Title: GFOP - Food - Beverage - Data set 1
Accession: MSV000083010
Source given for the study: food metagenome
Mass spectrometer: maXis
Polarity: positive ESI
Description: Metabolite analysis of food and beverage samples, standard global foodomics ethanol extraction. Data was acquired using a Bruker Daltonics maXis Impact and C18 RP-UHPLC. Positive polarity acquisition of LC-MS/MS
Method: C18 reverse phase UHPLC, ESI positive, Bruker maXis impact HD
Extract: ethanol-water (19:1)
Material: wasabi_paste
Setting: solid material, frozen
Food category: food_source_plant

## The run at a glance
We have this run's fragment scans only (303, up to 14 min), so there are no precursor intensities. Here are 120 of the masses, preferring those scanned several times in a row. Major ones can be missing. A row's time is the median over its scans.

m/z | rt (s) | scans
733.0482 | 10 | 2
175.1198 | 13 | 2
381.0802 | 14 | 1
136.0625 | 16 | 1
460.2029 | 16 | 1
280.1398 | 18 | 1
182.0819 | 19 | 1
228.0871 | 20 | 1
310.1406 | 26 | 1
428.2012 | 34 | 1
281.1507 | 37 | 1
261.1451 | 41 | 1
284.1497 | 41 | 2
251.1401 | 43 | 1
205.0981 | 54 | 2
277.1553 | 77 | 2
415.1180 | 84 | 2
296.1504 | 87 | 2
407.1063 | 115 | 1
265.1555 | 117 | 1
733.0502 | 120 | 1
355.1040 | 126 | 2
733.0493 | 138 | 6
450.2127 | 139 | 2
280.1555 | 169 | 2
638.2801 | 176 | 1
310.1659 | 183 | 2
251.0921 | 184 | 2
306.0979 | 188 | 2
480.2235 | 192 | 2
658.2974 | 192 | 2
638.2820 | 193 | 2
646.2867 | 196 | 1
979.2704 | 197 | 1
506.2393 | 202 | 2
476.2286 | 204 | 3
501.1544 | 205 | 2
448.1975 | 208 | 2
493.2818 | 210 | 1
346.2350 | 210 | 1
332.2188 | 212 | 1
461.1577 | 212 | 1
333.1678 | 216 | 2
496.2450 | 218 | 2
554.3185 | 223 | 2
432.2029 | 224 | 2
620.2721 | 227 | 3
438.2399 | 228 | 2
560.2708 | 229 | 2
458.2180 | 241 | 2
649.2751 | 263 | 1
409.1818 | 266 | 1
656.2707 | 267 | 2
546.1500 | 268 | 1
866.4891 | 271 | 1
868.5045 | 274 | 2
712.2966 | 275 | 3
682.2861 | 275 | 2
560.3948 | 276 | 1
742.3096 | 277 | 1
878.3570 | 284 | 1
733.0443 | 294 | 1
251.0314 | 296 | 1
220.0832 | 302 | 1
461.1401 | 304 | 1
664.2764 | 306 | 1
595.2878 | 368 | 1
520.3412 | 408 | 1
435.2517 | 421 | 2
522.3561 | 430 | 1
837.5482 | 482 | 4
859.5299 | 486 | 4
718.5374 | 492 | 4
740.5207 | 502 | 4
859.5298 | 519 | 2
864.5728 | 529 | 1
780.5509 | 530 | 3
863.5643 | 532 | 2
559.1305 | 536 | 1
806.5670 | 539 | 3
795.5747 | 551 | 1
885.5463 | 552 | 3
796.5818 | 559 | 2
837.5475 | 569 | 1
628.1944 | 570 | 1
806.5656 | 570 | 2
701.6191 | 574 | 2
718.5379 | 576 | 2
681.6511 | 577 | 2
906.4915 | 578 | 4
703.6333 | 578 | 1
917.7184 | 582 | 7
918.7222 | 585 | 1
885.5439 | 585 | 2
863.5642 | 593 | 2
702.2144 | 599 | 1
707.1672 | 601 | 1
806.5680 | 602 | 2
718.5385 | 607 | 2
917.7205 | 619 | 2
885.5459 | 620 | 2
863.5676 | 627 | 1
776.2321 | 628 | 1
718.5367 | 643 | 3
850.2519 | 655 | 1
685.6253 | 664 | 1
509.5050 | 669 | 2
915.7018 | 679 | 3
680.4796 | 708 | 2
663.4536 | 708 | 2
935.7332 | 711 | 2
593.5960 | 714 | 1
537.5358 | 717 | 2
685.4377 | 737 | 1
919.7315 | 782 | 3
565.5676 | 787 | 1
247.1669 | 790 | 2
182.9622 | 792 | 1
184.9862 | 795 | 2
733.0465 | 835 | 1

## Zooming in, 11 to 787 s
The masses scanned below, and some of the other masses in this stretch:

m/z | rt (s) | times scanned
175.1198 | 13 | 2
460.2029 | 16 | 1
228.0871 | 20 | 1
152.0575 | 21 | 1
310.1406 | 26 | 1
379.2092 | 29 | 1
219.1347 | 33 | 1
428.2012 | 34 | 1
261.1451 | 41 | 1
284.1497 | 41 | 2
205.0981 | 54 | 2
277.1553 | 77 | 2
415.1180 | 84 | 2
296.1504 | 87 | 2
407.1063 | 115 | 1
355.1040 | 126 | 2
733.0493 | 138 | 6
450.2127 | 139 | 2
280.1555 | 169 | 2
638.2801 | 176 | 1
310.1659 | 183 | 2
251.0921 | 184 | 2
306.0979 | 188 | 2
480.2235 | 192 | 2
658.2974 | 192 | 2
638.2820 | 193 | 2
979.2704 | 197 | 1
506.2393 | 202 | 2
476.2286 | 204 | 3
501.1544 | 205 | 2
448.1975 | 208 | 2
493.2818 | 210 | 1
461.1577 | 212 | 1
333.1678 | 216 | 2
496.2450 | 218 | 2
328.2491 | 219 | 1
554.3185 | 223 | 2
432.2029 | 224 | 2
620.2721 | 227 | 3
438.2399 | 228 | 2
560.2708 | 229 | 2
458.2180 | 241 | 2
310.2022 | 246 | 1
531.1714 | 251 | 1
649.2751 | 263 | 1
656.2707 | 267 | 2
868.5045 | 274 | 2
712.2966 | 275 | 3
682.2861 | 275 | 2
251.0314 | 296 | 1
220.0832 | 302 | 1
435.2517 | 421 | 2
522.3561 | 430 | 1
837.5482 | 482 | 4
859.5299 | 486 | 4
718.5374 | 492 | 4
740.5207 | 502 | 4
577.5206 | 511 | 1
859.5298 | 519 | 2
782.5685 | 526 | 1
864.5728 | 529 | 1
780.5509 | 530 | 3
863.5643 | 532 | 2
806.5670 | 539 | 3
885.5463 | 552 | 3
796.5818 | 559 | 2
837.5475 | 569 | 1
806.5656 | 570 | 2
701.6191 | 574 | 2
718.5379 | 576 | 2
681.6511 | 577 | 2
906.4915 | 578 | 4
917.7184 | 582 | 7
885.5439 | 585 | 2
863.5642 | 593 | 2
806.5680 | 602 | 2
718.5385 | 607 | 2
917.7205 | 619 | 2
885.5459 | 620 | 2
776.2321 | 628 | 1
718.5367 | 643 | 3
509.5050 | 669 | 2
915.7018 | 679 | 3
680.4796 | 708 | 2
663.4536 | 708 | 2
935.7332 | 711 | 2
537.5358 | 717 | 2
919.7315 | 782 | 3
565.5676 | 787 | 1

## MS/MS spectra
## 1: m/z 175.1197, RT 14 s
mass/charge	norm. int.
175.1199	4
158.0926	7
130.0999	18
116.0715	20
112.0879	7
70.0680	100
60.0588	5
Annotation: The ion is C6H15N4O2+. This scan alone may not settle the call. Some main peaks are unassigned, so the spectrum may be mixed.

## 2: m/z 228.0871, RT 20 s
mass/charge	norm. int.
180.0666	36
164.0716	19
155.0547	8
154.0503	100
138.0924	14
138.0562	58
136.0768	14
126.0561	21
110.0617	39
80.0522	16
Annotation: The ion is C10H14NO5+.
Peaks: 180.0666 = C9H10NO3+ (CH4O2 lost); 164.0716 = C9H10NO2+ (CH2O2 + H2O lost); 154.0503 = C7H8NO3+ (C3H6O2 lost); 138.0924 = C8H12NO+ (C2H2O4 lost); 138.0562 = C7H8NO2+ (C3H6O3 lost); 136.0768 = C8H10NO+ (C2H4O4 lost); 126.0561 = C6H8NO2+ (C4H6O3 lost)

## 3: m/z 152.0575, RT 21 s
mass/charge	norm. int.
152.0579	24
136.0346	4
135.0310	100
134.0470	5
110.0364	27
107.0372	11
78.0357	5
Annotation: The ion is C5H6N5O+. Class: Imidazopyrimidines.
Peaks: 152.0579 = C5H6N5O+ (precursor); 135.0310 = C5H3N4O+ (NH3 lost); 134.0470 = C5H4N5+ (H2O lost)

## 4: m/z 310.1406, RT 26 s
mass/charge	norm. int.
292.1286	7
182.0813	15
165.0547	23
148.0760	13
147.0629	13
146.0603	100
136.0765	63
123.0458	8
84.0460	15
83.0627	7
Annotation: [M+H]+ of C14H19N3O5; a weak lead is Gln-Tyr, NC(=O)CCC(N)C(=O)NC(Cc1ccc(O)cc1)C(=O)O or something close to it. Class: Carboxylic acids and derivatives.
Peaks: 292.1286 = C14H18N3O4+ (H2O lost); 182.0813 = C9H12NO3+ (C5H8N2O2 lost); 165.0547 = C9H9O3+ (C5H11N3O2 lost); 148.0760 = C9H10NO+ (C5H10N2O4 lost); 146.0603 = C9H8NO+ (C5H12N2O4 lost); 136.0765 = C8H10NO+ (C6H10N2O4 lost)

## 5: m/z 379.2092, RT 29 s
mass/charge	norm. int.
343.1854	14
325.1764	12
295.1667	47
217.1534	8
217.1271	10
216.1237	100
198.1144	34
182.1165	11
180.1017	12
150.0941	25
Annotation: Ion C16H31N2O8+, likely [M+H]+ of C16H30N2O8; structure open. Class: Carboxylic acids and derivatives.
Peaks: 343.1854 = C16H27N2O6+ (2 H2O lost); 325.1764 = C16H25N2O5+ (3 H2O lost); 295.1667 = C15H23N2O4+; 216.1237 = C10H18NO4+ (C6H13NO4 lost); 198.1144 = C10H16NO3+ (C6H15NO5 lost); 180.1017 = C10H14NO2+
Ranked candidates for C16H30N2O8 [M+H]+: CC(C)C(NC(=O)C(NCC(=O)C(O)C(O)C(O)CO)C(C)C)C(=O)O (in silico): 0.10; CC(C)C(NC(=O)C(NCC1(O)OCC(O)C(O)C1O)C(C)C)C(=O)O (in silico): 0.04; something else: 0.86

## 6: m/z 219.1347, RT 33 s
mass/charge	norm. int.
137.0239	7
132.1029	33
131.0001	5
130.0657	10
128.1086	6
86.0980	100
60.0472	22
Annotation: Best ion formula, uncertain: C9H19N2O4+. This spectrum alone may not be enough to confirm it. Some main peaks are unassigned, so the spectrum may be mixed.

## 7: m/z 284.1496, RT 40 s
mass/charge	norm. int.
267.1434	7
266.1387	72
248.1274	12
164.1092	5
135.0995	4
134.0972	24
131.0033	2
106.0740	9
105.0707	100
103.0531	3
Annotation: Level 3: related to the [M+H]+ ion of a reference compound, OCC(O)C(O)C(O)C(CO)NCCc1ccccc1, with -H2 (-2.0157 Da). Ion C14H22NO5+, neutral C14H21NO5. Probably two fewer hydrogens (one more ring or double bond); the site is not known. The scaffold is a hypothesis.
Peaks: 266.1387 = C14H20NO4+ (H2O lost); 248.1274 = C14H18NO3+ (2 H2O lost); 134.0972 = C9H12N+ (C5H10O5 lost); 105.0707 = C8H9+ (C6H13NO5 lost)

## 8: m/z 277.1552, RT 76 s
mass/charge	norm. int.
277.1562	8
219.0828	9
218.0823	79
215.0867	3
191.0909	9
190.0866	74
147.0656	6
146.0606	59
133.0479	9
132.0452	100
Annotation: Best ion formula, uncertain: C15H21N2O3+.
Peaks: 277.1562 = C15H21N2O3+ (precursor); 218.0823 = C12H12NO3+ (C3H9N lost); 190.0866 = C11H12NO2+ (C4H9NO lost); 146.0606 = C9H8NO+ (C6H13NO2 lost); 132.0452 = C8H6NO+ (C7H15NO2 lost)
Ranked candidates for C15H21N2O3 [M]+: C[N+](C)(C)CCOC(=O)CC1C(=O)Nc2ccccc21 (in silico): 0.13; something else: 0.87

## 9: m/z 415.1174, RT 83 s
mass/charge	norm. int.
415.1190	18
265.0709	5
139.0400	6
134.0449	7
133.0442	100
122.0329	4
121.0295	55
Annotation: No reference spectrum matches. Formula candidates: C17H23N2O8S+, score 0.27. Low-mass fragments fit 139.0400 C7H7O3+.

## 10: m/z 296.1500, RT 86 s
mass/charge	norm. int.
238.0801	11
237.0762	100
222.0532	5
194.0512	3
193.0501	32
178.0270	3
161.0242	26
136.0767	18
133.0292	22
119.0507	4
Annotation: [M]+ of C15H22NO5; best candidate, uncertain: COc1cc(C=CC(=O)OCC[N+](C)(C)C)cc(O)c1O.
Peaks: 237.0762 = C12H13O5+ (C3H9N lost); 193.0501 = C10H9O4+ (C5H13NO lost); 161.0242 = C9H5O3+; 136.0767 = C8H10NO+ (C7H12O4 lost); 133.0292 = C8H5O2+ (C7H17NO3 lost)
Ranked candidates for C15H22NO5 [M]+: COc1cc(C=CC(=O)OCC[N+](C)(C)C)cc(O)c1O: 0.68; something else: 0.32

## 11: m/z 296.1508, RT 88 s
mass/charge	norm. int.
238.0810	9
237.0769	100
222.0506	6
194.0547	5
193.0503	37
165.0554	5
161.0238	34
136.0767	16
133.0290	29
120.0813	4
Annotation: [M]+ of C15H22NO5; best candidate, uncertain: COc1cc(C=CC(=O)OCC[N+](C)(C)C)cc(O)c1O. Class: Cinnamic acids and derivatives.
Peaks: 237.0769 = C12H13O5+ (C3H9N lost); 193.0503 = C10H9O4+ (C5H13NO lost); 165.0554 = C9H9O3+ (C6H13NO2 lost); 161.0238 = C9H5O3+; 136.0767 = C8H10NO+ (C7H12O4 lost); 133.0290 = C8H5O2+ (C7H17NO3 lost); 120.0813 = C8H10N+ (C7H12O5 lost)
Ranked candidates for C15H22NO5 [M]+: COc1cc(C=CC(=O)OCC[N+](C)(C)C)cc(O)c1O: 0.68; something else: 0.32

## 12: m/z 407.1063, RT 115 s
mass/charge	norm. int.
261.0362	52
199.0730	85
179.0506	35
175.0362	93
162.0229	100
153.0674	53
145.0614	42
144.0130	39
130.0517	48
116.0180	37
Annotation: [M+H]+ of C14H22N4O6S2; a weak lead is C=CCNC(=S)SCC(NC(=O)CCC(N)C(=O)O)C(=O)NCC(=O)O or something close to it.
Peaks: 261.0362 = C9H13N2O3S2+ (C5H10N2O3 lost); 199.0730 = C8H11N2O4+; 162.0229 = C5H8NO3S+; 153.0674 = C7H9N2O2+; 145.0614 = C5H9N2O3+
Ranked candidates for C14H22N4O6S2 [M+H]+: C=CCNC(=S)SCC(NC(=O)CCC(N)C(=O)O)C(=O)NCC(=O)O: 0.40; CNC(=O)CC(=S)C(=O)CNC(=O)C(CS)NC(=O)CCC(N)C(=O)O: 0.08; CNC(=O)C=CSC(=O)CNC(=O)C(CS)NC(=O)CCC(N)C(=O)O: 0.03; something else: 0.49

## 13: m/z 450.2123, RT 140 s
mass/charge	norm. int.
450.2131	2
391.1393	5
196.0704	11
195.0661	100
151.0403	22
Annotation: Ion C23H32NO8+, likely [M]+ of C23H32NO8; structure open. Class: Benzene and substituted derivatives.
Peaks: 450.2131 = C23H32NO8+ (precursor); 391.1393 = C20H23O8+ (C3H9N lost); 195.0661 = C10H11O4+; 151.0403 = C8H7O3+
Ranked candidates for C23H32NO8 [M]+: COc1cc(C(O)C(CO)Oc2ccc(C(=O)OCC[N+](C)(C)C)cc2OC)ccc1O (in silico): 0.20; something else: 0.80

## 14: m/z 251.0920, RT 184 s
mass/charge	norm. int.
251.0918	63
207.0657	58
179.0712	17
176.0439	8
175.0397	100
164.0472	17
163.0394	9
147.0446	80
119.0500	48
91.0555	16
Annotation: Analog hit: Sinapic acid | COc1cc(C=CC(=O)O)cc(OC)c1O | [M+H]+ | delta +26.0157 | +C2H2. Formula C13H14O5, [M+H]+. Most simply C2H2 more (two carbons and a double bond), position undetermined. The link is tentative.
Peaks: 251.0918 = C13H15O5+ (precursor); 207.0657 = C11H11O4+ (C2H4O lost); 179.0712 = C10H11O3+ (C3H4O2 lost); 175.0397 = C10H7O3+ (C3H8O2 lost); 164.0472 = C9H8O3+•; 147.0446 = C9H7O2+ (C4H8O3 lost); 119.0500 = C8H7O+ (C5H8O4 lost)

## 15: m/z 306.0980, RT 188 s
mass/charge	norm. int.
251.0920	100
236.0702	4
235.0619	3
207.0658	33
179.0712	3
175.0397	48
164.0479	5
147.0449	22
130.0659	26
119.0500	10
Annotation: Best ion formula, uncertain: C15H16NO6+.
Peaks: 251.0920 = C13H15O5+ (C2HNO lost); 207.0658 = C11H11O4+ (C4H5NO2 lost); 175.0397 = C10H7O3+ (C5H9NO3 lost); 147.0449 = C9H7O2+ (C6H9NO4 lost); 130.0659 = C9H8N+ (C6H8O6 lost); 119.0500 = C8H7O+ (C7H9NO5 lost)
Ranked candidates: O=C1OC2C(O)COC2(O)C1(O)Cc1c[nH]c2ccccc12 as [M+H]+: 0.12; O=C(O)C1OC([n+]2ccc3ccccc3c2)C(O)C(O)C1O as [M]+ (in silico): 0.05; O=C(O)C1OC([n+]2cccc3ccccc32)C(O)C(O)C1O as [M]+ (in silico): 0.05; something else: 0.78

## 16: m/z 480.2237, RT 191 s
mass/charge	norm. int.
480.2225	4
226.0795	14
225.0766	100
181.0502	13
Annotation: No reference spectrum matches. Formula candidates: C24H34NO9+, score 0.56. Top candidate: [M+NH4]+ of C24H30O9. Under C24H34NO9+: assigned ions: 225.0766 C11H13O5+, 181.0502 C9H9O4+.

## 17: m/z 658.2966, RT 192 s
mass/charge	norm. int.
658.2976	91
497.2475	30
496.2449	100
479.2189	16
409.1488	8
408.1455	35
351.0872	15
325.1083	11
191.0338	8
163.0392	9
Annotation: Ion C33H44N3O11+, likely [M+H]+ of C33H43N3O11; structure open.
Peaks: 658.2976 = C33H44N3O11+ (precursor); 496.2449 = C27H34N3O6+ (C6H10O5 lost); 479.2189 = C27H31N2O6+ (C6H13NO5 lost); 408.1455 = C23H22NO6+; 351.0872 = C20H15O6+; 325.1083 = C19H17O5+; 191.0338 = C10H7O4+; 163.0392 = C9H7O3+

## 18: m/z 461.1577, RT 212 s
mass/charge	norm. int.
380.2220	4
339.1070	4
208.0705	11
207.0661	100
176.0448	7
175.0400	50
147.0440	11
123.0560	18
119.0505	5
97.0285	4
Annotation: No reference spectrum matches. Formula candidates: C22H25N2O9+, score 0.20; C23H29N2O4S2+, score 0.10.

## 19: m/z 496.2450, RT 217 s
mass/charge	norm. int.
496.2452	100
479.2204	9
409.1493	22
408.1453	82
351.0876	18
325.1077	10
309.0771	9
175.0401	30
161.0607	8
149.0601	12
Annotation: Ion C27H34N3O6+, likely [M+H]+ of C27H33N3O6; structure open.
Peaks: 496.2452 = C27H34N3O6+ (precursor); 479.2204 = C27H31N2O6+ (NH3 lost); 408.1453 = C23H22NO6+ (C4H12N2 lost); 351.0876 = C20H15O6+ (C7H19N3 lost); 325.1077 = C19H17O5+ (C8H17N3O lost); 309.0771 = C18H13O5+ (C9H21N3O lost); 175.0401 = C10H7O3+; 161.0607 = C10H9O2+; 149.0601 = C9H9O2+
Ranked candidates for C27H33N3O6 [M+H]+: COc1ccc2cc1Oc1cc(cc(OC)c1O)C=CC(=O)NCCCCNCCCNC(=O)C=C2: 0.07; COc1cc2ccc1Oc1cc(cc(OC)c1O)C=CC(=O)NCCCCNCCCNC(=O)C=C2 (in silico): 0.05; COc1c2ccc(c1OC)Oc1cc(ccc1O)C=CC(=O)NCCCNCCCCNC(=O)C=C2: 0.04; something else: 0.84

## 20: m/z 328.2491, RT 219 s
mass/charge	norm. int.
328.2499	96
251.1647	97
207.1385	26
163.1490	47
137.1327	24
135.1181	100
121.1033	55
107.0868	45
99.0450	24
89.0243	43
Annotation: Best ion formula, uncertain: C18H34NO4+.
Peaks: 328.2499 = C18H34NO4+ (precursor); 251.1647 = C15H23O3+; 163.1490 = C12H19+ (C6H15NO4 lost); 137.1327 = C10H17+ (C8H17NO4 lost); 135.1181 = C10H15+ (C8H19NO4 lost); 107.0868 = C8H11+; 99.0450 = C5H7O2+; 89.0243 = C3H5O3+

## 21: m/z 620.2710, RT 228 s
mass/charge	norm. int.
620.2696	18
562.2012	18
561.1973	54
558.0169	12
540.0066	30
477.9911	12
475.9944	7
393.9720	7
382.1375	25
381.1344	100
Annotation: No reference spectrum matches. Formula candidates: C31H42NO12+, score 0.13. Precursor loses C3H9N to 561.1973.

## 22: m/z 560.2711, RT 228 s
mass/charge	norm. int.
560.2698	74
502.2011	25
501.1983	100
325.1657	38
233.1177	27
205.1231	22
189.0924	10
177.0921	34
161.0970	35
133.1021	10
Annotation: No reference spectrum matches. No confident formula. Precursor loses C3H9N to 501.1983. Low-mass fragments fit 133.1021 C10H13+.

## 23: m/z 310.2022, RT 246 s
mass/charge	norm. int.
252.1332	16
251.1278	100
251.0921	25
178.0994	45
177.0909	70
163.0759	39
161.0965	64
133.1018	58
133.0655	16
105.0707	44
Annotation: The ion is C17H28NO4+.
Peaks: 251.1278 = C14H19O4+ (C3H9N lost); 178.0994 = C11H14O2+•; 177.0909 = C11H13O2+ (C6H15NO2 lost); 163.0759 = C10H11O2+ (C7H17NO2 lost); 161.0965 = C11H13O+ (C6H15NO3 lost); 133.1018 = C10H13+ (C7H15NO4 lost); 133.0655 = C9H9O+ (C8H19NO3 lost); 105.0707 = C8H9+

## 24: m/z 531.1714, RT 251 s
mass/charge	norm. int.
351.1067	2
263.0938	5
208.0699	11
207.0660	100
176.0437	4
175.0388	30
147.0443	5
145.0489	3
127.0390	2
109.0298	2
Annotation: The ion is C23H31O14+. Class: Cinnamic acids and derivatives.
Peaks: 263.0938 = C14H15O5+; 207.0660 = C11H11O4+; 175.0388 = C10H7O3+; 147.0443 = C9H7O2+

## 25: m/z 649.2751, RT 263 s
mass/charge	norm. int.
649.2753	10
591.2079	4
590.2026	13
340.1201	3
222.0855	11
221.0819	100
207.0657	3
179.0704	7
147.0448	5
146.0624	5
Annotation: Best ion formula, uncertain: C35H41N2O10+.
Peaks: 649.2753 = C35H41N2O10+ (precursor); 590.2026 = C32H32NO10+ (C3H9N lost); 221.0819 = C12H13O4+; 179.0704 = C10H11O3+; 147.0448 = C9H7O2+

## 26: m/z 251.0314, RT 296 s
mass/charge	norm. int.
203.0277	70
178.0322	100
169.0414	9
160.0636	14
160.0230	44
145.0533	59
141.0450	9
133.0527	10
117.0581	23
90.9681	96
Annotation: Ion C11H11N2OS2+, likely [M+H]+ of C11H10N2OS2; structure open.
Peaks: 203.0277 = C10H7N2OS+ (CH4S lost); 178.0322 = C9H8NOS+ (C2H3NS lost); 160.0636 = C9H8N2O+•; 160.0230 = C9H6NS+ (C2H5NOS lost); 145.0533 = C9H7NO+•; 141.0450 = C9H5N2+ (C2H6OS2 lost); 117.0581 = C8H7N+•; 90.9681 = C2H3S2+ (C9H8N2O lost)
Ranked candidates for C11H10N2OS2 [M+H]+: spirobrassinin, CSC1=NCC2(S1)C(=O)Nc1ccccc12: 0.22; CSC1=NCC2(Nc3ccccc3C2=O)S1: 0.07; something else: 0.71

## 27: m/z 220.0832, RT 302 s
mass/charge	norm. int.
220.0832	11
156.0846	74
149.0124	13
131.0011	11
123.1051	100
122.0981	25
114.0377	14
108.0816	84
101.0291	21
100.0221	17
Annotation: Level 3: C9H17NOS2 | [M+H]+ | 7-Methylsulfinylheptyl isothiocyanate or isomer | C(CCCCCN=C=S)CS(C)=O.
Peaks: 220.0832 = C9H18NOS2+ (precursor); 156.0846 = C8H14NS+ (CH4OS lost); 114.0377 = C5H8NS+ (C4H10OS lost); 108.0816 = C7H10N+; 100.0221 = C4H6NS+ (C5H12OS lost)

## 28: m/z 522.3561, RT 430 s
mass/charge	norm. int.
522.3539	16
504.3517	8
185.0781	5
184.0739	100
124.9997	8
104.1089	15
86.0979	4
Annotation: [M+H]+ of LPC 18:1, C26H52NO7P; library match, given at the level the spectrum supports. Belongs to lysophosphatidylcholine.
Peaks: 522.3539 = C26H53NO7P+ (precursor); 184.0739 = C5H15NO4P+; 124.9997 = C2H6O4P+

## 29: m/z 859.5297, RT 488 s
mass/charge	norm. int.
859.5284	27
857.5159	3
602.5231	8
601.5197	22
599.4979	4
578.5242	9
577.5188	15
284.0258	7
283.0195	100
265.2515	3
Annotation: Ion C43H81NaO13P+, likely [M+Na]+ of C43H81O13P; structure open. Class: Glycerophospholipids.
Peaks: 859.5284 = C43H81NaO13P+ (precursor); 283.0195 = C6H13NaO9P+

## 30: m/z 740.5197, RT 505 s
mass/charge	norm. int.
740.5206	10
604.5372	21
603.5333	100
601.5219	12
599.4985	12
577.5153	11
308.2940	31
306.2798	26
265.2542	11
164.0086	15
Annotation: Best ion formula, uncertain: C41H75NO8P+. This scan alone may not settle the call.
Peaks: 740.5206 = C41H75NO8P+ (precursor); 603.5333 = C39H71O4+ (C2H4NO4P lost); 601.5219 = C39H69O4+ (C2H6NO4P lost); 308.2940 = C20H38NO+; 306.2798 = C20H36NO+; 265.2542 = C18H33O+

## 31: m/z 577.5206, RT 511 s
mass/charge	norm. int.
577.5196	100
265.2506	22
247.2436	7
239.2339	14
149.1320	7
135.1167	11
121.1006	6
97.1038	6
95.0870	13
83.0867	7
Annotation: The ion is C37H69O4+.

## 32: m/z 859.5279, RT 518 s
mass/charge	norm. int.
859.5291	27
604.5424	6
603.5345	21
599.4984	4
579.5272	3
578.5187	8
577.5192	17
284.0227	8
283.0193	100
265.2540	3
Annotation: Ion C43H81NaO13P+, likely [M+Na]+ of C43H81O13P; structure open.
Peaks: 859.5291 = C43H81NaO13P+ (precursor); 283.0193 = C6H13NaO9P+

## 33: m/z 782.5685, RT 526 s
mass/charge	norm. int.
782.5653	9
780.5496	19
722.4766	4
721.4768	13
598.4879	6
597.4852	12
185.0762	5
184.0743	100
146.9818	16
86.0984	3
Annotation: Best ion formula, uncertain: C44H81NO8P+. Class: Glycerophospholipids.
Peaks: 782.5653 = C44H81NO8P+ (precursor); 598.4879 = C38H64NO4+; 597.4852 = C32H70O7P+ (C12H11NO lost); 184.0743 = C5H15NO4P+

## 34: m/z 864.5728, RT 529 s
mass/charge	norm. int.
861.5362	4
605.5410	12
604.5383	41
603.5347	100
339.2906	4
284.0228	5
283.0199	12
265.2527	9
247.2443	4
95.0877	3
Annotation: Probably PI 36:2, C45H83O13P, as [M+H]+. The selected precursor is its M+1 isotope peak.

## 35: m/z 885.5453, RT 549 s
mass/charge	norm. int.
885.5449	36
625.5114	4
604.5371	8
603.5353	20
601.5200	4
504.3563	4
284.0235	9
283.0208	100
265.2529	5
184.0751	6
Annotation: Ion C45H83NaO13P+, likely [M+Na]+ of C45H83O13P; structure open. Class: Glycerophospholipids.

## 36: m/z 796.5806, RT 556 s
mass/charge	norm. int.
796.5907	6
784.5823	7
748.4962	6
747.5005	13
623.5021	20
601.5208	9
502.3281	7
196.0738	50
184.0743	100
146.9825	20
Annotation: Ion C45H83NO8P+, likely [M+H]+ of C45H82NO8P; structure open. Class: Glycerophospholipids.
Peaks: 796.5907 = C45H83NO8P+ (precursor); 623.5021 = C34H72O7P+ (C11H11NO lost); 601.5208 = C39H69O4+ (C6H14NO4P lost); 502.3281 = C26H49NO6P+; 196.0738 = C6H15NO4P+; 184.0743 = C5H15NO4P+

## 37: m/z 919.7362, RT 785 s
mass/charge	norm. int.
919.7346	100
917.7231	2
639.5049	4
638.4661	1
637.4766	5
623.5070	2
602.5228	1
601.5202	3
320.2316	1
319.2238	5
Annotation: Best ion formula, uncertain: C57H100NaO7+.
Peaks: 919.7346 = C57H100NaO7+ (precursor); 319.2238 = C18H32NaO3+

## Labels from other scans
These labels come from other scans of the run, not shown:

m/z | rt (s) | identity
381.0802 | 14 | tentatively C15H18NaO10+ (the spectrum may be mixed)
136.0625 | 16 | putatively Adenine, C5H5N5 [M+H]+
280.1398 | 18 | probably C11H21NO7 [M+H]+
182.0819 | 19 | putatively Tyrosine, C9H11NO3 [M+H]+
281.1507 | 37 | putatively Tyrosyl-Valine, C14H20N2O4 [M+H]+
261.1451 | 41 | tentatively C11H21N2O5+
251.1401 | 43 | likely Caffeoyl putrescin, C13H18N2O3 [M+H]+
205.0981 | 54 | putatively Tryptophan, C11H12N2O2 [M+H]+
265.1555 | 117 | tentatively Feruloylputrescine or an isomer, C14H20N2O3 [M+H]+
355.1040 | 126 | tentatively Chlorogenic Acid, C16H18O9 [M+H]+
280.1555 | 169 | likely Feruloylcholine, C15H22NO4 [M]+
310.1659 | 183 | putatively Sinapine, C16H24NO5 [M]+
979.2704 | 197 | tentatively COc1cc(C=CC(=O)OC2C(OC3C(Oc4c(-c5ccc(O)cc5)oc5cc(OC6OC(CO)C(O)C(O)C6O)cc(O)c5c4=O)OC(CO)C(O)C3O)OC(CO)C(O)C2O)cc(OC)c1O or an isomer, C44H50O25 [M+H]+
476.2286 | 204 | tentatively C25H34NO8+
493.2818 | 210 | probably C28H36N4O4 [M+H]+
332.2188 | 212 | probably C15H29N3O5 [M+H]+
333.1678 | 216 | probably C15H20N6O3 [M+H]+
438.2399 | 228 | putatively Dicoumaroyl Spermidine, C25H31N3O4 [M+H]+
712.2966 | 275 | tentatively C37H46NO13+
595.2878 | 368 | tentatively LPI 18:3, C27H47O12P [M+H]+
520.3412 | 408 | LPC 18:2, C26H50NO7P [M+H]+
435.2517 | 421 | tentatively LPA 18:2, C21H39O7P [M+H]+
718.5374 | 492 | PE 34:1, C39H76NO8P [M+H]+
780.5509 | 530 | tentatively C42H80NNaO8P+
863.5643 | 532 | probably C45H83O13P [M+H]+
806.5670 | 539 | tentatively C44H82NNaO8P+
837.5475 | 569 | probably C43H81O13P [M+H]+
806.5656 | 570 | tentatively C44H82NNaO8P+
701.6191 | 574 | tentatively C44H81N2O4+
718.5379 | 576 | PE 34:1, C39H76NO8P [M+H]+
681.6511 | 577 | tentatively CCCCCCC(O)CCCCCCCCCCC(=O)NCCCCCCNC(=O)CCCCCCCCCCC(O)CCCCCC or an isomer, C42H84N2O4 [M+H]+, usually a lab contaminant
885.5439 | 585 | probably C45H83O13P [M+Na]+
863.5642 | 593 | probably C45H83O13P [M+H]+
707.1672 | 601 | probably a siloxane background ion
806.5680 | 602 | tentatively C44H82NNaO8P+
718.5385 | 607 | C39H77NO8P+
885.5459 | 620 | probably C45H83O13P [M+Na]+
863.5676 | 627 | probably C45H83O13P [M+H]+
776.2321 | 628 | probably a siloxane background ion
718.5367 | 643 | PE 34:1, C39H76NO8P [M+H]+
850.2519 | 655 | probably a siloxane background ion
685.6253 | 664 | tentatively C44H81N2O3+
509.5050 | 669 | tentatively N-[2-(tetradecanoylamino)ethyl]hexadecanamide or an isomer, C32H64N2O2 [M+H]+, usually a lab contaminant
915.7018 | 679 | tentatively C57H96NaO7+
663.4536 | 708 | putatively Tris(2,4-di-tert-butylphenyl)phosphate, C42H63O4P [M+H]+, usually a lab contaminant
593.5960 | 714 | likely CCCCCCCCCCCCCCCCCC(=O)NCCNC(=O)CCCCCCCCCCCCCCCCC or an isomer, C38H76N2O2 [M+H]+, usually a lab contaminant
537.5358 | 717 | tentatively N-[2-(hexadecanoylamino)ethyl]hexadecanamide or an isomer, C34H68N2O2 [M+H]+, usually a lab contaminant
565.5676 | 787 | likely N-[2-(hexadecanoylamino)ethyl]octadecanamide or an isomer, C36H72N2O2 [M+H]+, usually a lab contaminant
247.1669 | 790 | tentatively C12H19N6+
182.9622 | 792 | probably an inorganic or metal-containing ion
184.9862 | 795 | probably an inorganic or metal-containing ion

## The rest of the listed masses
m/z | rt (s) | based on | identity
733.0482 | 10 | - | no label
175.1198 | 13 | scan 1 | probably C6H15N4O2+ (the spectrum may be mixed)
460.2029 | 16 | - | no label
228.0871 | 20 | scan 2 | C10H14NO5+
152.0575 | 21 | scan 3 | C5H6N5O+
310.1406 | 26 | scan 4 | tentatively Gln-Tyr or an isomer, C14H19N3O5 [M+H]+
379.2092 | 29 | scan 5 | probably C16H30N2O8 [M+H]+
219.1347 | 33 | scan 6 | tentatively C9H19N2O4+ (the spectrum may be mixed)
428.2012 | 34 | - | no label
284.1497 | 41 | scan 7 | probably C14H21NO5 [M+H]+
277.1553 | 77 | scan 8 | tentatively C15H21N2O3+
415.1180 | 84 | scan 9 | no label
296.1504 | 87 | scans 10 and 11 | tentatively COc1cc(C=CC(=O)OCC[N+](C)(C)C)cc(O)c1O, C15H22NO5 [M]+
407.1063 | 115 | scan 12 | tentatively C=CCNC(=S)SCC(NC(=O)CCC(N)C(=O)O)C(=O)NCC(=O)O or an isomer, C14H22N4O6S2 [M+H]+
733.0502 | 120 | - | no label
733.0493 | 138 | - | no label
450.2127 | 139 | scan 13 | probably C23H32NO8 [M]+
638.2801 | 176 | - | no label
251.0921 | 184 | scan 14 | probably C13H14O5 [M+H]+
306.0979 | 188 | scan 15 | tentatively C15H16NO6+
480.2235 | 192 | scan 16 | no label
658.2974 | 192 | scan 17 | probably C33H43N3O11 [M+H]+
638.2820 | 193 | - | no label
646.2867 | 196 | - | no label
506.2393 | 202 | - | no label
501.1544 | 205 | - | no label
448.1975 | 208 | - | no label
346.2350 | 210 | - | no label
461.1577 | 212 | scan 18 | no label
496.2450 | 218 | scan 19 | probably C27H33N3O6 [M+H]+
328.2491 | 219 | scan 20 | tentatively C18H34NO4+
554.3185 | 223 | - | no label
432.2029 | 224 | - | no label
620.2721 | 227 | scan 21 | no label
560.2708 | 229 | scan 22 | no label
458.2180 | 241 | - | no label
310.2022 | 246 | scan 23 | C17H28NO4+
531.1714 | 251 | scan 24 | C23H31O14+
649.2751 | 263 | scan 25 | tentatively C35H41N2O10+
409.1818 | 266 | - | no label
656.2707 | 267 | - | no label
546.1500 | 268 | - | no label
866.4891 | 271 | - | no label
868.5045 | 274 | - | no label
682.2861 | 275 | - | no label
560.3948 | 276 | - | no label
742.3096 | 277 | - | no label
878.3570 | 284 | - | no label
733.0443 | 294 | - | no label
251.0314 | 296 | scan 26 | probably C11H10N2OS2 [M+H]+
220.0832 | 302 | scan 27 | tentatively 7-Methylsulfinylheptyl isothiocyanate or an isomer, C9H17NOS2 [M+H]+
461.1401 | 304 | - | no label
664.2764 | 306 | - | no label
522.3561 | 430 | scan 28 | putatively LPC 18:1, C26H52NO7P [M+H]+
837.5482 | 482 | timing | probably [M+H]+ of the molecule that gives 859.5299 (C43H81O13P)
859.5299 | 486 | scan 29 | probably C43H81O13P [M+Na]+
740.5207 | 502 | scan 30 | tentatively C41H75NO8P+
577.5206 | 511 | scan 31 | probably C37H69O4+
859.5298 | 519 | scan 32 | probably C43H81O13P [M+Na]+
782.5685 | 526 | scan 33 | tentatively C44H81NO8P+
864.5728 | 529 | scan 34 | perhaps an isotope peak of C45H84O13P+
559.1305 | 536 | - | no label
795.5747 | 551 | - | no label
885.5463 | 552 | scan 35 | probably C45H83O13P [M+Na]+
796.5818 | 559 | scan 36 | probably C45H82NO8P [M+H]+
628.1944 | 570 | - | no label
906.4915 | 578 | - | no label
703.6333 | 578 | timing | probably [M+Na]+ of the molecule that gives 681.6511 (C42H84N2O4), usually a lab contaminant
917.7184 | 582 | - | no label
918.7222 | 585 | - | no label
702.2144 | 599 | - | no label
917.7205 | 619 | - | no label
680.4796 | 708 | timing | probably [M+NH4]+ of the molecule that gives 663.4536 (putatively Tris(2,4-di-tert-butylphenyl)phosphate), usually a lab contaminant
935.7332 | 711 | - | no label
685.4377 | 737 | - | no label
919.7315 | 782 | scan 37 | tentatively C57H100NaO7+
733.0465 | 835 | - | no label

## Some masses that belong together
- At 486 s, 2 masses probably come from one molecule, C43H81O13P: 859.5299 [M+Na]+ and 837.5482 [M+H]+.
- At 577 s, 2 masses probably come from one molecule, tentatively CCCCCCC(O)CCCCCCCCCCC(=O)NCCCCCCNC(=O)CCCCCCCCCCC(O)CCCCCC or an isomer (C42H84N2O4), usually a lab contaminant: 681.6511 [M+H]+ and 703.6333 [M+Na]+.
- At 708 s, 2 masses probably come from one molecule, putatively Tris(2,4-di-tert-butylphenyl)phosphate (C42H63O4P), usually a lab contaminant: 663.4536 [M+H]+ and 680.4796 [M+NH4]+.